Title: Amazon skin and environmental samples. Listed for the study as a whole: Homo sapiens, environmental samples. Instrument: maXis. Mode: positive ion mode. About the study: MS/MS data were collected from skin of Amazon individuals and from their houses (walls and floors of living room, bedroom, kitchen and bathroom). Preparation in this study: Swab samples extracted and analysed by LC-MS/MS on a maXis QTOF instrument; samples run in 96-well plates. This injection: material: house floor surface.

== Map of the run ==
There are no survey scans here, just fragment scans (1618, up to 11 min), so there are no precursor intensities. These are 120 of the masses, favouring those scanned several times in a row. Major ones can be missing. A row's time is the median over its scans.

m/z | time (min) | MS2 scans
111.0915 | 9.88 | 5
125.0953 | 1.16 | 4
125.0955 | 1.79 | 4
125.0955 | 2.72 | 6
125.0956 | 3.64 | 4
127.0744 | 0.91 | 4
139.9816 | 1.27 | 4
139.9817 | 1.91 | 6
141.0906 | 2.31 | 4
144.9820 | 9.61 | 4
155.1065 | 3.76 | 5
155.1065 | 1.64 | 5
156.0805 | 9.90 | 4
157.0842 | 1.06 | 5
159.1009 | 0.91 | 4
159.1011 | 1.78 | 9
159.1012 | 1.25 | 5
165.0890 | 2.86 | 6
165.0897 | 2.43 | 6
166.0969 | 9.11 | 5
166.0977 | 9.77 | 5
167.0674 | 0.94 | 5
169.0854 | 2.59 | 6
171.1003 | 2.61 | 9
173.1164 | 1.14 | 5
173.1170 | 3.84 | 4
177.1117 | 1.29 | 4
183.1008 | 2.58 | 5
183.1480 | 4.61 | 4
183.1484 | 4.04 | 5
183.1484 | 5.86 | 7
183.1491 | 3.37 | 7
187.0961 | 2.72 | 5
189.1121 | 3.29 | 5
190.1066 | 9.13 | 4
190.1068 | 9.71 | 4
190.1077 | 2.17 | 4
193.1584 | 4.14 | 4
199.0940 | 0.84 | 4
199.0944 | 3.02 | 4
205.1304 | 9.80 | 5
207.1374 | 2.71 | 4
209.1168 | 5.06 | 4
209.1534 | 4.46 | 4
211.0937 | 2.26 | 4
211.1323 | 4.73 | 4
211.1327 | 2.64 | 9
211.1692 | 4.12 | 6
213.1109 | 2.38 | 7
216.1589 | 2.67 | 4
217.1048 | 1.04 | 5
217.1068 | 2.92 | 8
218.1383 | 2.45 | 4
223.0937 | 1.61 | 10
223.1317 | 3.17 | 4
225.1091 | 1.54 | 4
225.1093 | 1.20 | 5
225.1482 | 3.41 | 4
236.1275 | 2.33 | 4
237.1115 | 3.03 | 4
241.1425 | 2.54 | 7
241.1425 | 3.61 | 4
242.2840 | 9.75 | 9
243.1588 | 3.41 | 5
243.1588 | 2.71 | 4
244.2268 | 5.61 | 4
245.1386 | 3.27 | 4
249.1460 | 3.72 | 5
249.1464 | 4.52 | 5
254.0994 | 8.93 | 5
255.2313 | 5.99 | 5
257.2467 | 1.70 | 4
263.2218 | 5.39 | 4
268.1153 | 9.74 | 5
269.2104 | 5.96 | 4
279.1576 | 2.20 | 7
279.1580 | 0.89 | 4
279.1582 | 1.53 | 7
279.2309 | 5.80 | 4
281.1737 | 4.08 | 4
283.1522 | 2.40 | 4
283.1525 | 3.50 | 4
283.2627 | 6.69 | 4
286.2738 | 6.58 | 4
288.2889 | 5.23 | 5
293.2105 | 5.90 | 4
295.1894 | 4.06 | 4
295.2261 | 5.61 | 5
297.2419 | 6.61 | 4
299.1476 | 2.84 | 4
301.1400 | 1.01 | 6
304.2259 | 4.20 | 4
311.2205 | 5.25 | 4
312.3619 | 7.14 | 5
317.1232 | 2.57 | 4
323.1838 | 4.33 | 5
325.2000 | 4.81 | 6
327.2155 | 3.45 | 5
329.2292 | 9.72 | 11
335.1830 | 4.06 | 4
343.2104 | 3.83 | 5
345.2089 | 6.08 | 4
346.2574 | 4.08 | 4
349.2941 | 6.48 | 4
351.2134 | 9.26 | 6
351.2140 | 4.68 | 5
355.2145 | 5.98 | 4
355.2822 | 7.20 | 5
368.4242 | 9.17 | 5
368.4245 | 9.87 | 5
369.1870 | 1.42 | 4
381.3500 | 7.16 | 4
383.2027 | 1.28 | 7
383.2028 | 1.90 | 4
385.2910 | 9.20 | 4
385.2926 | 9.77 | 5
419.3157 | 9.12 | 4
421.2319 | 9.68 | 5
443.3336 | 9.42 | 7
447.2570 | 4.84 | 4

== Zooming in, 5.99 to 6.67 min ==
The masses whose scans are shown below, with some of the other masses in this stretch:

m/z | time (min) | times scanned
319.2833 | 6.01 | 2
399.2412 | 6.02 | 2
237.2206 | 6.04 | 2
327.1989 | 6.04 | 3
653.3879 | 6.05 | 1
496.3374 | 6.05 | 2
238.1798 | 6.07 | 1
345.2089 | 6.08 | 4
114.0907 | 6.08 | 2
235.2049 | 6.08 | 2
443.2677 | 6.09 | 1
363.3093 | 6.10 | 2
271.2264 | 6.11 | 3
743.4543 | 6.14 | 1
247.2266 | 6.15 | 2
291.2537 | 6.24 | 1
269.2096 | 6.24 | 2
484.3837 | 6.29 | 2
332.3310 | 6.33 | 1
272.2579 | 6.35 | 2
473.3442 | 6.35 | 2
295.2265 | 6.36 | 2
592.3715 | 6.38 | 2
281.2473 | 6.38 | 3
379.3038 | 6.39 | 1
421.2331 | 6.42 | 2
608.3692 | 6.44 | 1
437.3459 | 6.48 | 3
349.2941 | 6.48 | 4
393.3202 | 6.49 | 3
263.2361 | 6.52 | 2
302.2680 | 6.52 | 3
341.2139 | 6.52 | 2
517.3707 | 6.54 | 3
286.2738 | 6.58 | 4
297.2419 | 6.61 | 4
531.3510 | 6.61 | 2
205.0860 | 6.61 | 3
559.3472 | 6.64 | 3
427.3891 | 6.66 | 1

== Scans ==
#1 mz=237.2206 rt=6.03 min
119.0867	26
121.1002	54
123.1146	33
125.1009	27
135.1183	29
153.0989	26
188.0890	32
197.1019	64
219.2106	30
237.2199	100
Ion formula probably C16H29O+. Much of the strong signal is not assigned to this ion.

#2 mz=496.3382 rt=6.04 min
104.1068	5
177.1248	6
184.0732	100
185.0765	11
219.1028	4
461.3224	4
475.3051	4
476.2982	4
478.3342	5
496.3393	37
Lipid: LPC 16:0 (C24H50NO7P, [M+H]+). Branching and the place of the chain on the backbone are not determined.
Peak assignments:
  496.3393: precursor
  219.1028: C13H15O3+
  184.0732: C5H15NO4P+
  104.1068: C5H14NO+

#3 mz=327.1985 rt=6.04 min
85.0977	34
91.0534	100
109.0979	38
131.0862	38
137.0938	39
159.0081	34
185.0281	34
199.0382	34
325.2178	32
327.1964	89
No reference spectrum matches. No confident formula.

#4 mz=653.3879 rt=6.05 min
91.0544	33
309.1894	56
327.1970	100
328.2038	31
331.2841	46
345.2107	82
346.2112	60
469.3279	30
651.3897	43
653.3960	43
Ion formula probably C35H57O11+. This scan alone may not settle the call.

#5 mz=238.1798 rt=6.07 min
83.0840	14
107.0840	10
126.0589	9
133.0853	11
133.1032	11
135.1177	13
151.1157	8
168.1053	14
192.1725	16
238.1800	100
Ion formula probably C14H24NO2+.

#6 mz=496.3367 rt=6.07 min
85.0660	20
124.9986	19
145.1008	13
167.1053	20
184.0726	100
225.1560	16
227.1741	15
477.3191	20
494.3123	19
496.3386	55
Ion formula probably C24H51NO7P+. This scan alone may not settle the call.

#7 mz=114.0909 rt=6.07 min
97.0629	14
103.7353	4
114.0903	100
Ion formula probably C6H12NO+. This scan alone may not settle the call.

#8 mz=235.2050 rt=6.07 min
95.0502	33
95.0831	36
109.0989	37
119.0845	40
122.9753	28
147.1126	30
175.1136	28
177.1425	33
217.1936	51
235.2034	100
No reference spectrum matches. No confident formula. Precursor loses H2O to 217.1936.

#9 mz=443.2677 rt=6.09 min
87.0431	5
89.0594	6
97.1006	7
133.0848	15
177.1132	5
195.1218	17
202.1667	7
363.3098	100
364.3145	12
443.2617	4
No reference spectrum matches. No confident formula. Precursor loses SO3 to 363.3098. Fragments with one fitting formula: 97.1006 C7H13+, 89.0594 C4H9O2+.

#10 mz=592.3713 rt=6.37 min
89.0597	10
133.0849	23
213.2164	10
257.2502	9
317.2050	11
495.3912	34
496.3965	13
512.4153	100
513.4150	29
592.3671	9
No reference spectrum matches. No confident formula. Precursor loses SO3 to 512.4153. Fragments with one fitting formula: 89.0597 C4H9O2+.

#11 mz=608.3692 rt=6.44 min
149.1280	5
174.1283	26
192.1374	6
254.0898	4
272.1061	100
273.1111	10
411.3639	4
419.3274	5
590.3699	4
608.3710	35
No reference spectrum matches. No confident formula. Fragments with one fitting formula: 174.1283 C12H16N+, 149.1280 C6H17N2O2+.

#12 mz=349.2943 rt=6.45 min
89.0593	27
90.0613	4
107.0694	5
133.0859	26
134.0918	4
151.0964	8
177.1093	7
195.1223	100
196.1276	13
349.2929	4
Ion C19H41O5+, likely [M+H]+ of C19H40O5; structure open. (p = 0.94). Likely class: Organooxygen compounds.
Structure candidates for C19H40O5 [M+H]+, most likely first:
  2-[2-[2-(2-undecoxyethoxy)ethoxy]ethoxy]ethanol, CCCCCCCCCCCOCCOCCOCCOCCO (7%)
  2-[2-[2-(2-undecan-2-yloxyethoxy)ethoxy]ethoxy]ethanol, CCCCCCCCCC(C)OCCOCCOCCOCCO (6%)
  other (87%)
Peak assignments:
  349.2929: precursor
  195.1223: C8H19O5+ (C11H22 lost)
  151.0964: C6H15O4+ (C13H26O lost)
  107.0694: C4H11O3+

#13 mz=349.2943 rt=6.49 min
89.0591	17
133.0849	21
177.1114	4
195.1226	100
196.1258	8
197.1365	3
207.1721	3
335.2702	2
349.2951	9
Ion C19H41O5+, likely [M+H]+ of C19H40O5; structure open. (p = 0.95).
Structure candidates for C19H40O5 [M+H]+, most likely first:
  2-[2-[2-(2-undecoxyethoxy)ethoxy]ethoxy]ethanol, CCCCCCCCCCCOCCOCCOCCOCCO (7%)
  2-[2-[2-(2-undecan-2-yloxyethoxy)ethoxy]ethoxy]ethanol, CCCCCCCCCC(C)OCCOCCOCCOCCO (6%)
  other (87%)
Peak assignments:
  349.2951: precursor
  195.1226: C8H19O5+ (C11H22 lost)

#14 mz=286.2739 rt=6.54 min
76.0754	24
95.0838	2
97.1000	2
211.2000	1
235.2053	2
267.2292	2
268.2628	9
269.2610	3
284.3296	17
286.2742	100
Ion C17H36NO2+, likely [M+H]+ of C17H35NO2; structure open. (p = 0.98). Likely class: Fatty Acyls.
Structure candidates for C17H35NO2 [M+H]+, most likely first:
  N-(2-hydroxypropyl)tetradecanamide, CCCCCCCCCCCCCC(=O)NCC(C)O (38%)
  other (62%)
Peak assignments:
  286.2742: precursor
  268.2628: C17H34NO+ (H2O lost)
  76.0754: C3H10NO+

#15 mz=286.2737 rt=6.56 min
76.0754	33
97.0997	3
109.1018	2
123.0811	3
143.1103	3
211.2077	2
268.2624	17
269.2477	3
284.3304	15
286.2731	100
Ion C17H36NO2+, likely [M+H]+ of C17H35NO2; structure open. (p = 0.98).
Structure candidates for C17H35NO2 [M+H]+, most likely first:
  N-(2-hydroxypropyl)tetradecanamide, CCCCCCCCCCCCCC(=O)NCC(C)O (38%)
  other (62%)
Peak assignments:
  286.2731: precursor
  269.2477: C17H33O2+ (NH3 lost)
  268.2624: C17H34NO+ (H2O lost)
  123.0811: C8H11O+
  109.1018: C8H13+
  76.0754: C3H10NO+

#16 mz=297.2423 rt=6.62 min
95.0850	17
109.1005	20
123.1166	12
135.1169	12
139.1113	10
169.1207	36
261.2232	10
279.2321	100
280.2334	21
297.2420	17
Ion formula C18H33O3+; adduct and structure open. (p = 1.00).
Peak assignments:
  297.2420: precursor
  279.2321: C18H31O2+ (H2O lost)
  139.1113: C9H15O+ (C9H18O2 lost)
  135.1169: C10H15+ (C8H18O3 lost)
  123.1166: C9H15+ (C9H18O3 lost)
  109.1005: C8H13+ (C10H20O3 lost)
  95.0850: C7H11+

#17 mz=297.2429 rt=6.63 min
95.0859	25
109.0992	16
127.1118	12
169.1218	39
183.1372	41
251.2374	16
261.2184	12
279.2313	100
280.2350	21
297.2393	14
Ion formula C18H33O3+; adduct and structure open. (p = 1.00).
Peak assignments:
  297.2393: precursor
  279.2313: C18H31O2+ (H2O lost)
  251.2374: C17H31O+ (CH2O2 lost)
  183.1372: C11H19O2+ (C7H14O lost)
  169.1218: C10H17O2+ (C8H16O lost)
  127.1118: C8H15O+ (C10H18O2 lost)
  95.0859: C7H11+

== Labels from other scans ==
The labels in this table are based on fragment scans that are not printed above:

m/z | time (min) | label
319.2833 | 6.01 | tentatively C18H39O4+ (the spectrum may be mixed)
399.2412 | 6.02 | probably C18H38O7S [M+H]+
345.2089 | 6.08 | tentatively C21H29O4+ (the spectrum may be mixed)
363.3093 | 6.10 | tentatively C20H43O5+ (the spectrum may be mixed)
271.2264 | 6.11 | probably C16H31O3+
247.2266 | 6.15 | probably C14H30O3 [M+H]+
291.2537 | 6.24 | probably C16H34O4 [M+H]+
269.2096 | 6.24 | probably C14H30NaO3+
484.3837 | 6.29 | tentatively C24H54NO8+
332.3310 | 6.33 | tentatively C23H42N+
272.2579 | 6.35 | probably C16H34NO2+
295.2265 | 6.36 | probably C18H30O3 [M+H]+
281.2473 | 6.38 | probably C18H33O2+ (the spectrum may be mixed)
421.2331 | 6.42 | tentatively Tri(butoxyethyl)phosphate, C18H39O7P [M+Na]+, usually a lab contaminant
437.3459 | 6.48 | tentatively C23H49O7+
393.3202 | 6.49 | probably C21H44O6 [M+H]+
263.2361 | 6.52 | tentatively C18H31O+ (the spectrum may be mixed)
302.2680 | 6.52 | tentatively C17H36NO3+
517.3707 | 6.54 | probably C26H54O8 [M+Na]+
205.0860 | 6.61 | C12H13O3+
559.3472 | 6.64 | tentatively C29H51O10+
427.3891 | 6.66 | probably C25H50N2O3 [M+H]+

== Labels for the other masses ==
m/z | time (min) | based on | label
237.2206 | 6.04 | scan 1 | tentatively C16H29O+ (the spectrum may be mixed)
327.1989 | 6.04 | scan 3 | not assigned
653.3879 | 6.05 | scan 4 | tentatively C35H57O11+
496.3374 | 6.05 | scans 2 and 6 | LPC 16:0, C24H50NO7P [M+H]+
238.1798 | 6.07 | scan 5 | tentatively C14H24NO2+
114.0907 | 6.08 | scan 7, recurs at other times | tentatively C6H12NO+ (perhaps background, or a peak's tail)
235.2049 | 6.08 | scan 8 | not assigned
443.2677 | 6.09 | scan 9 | not assigned
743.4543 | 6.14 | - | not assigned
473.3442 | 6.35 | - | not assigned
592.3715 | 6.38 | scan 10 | not assigned
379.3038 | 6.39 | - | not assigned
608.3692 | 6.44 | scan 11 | not assigned
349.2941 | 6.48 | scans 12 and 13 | probably C19H40O5 [M+H]+
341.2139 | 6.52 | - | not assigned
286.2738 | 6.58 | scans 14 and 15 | probably C17H35NO2 [M+H]+
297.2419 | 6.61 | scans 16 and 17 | C18H33O3+
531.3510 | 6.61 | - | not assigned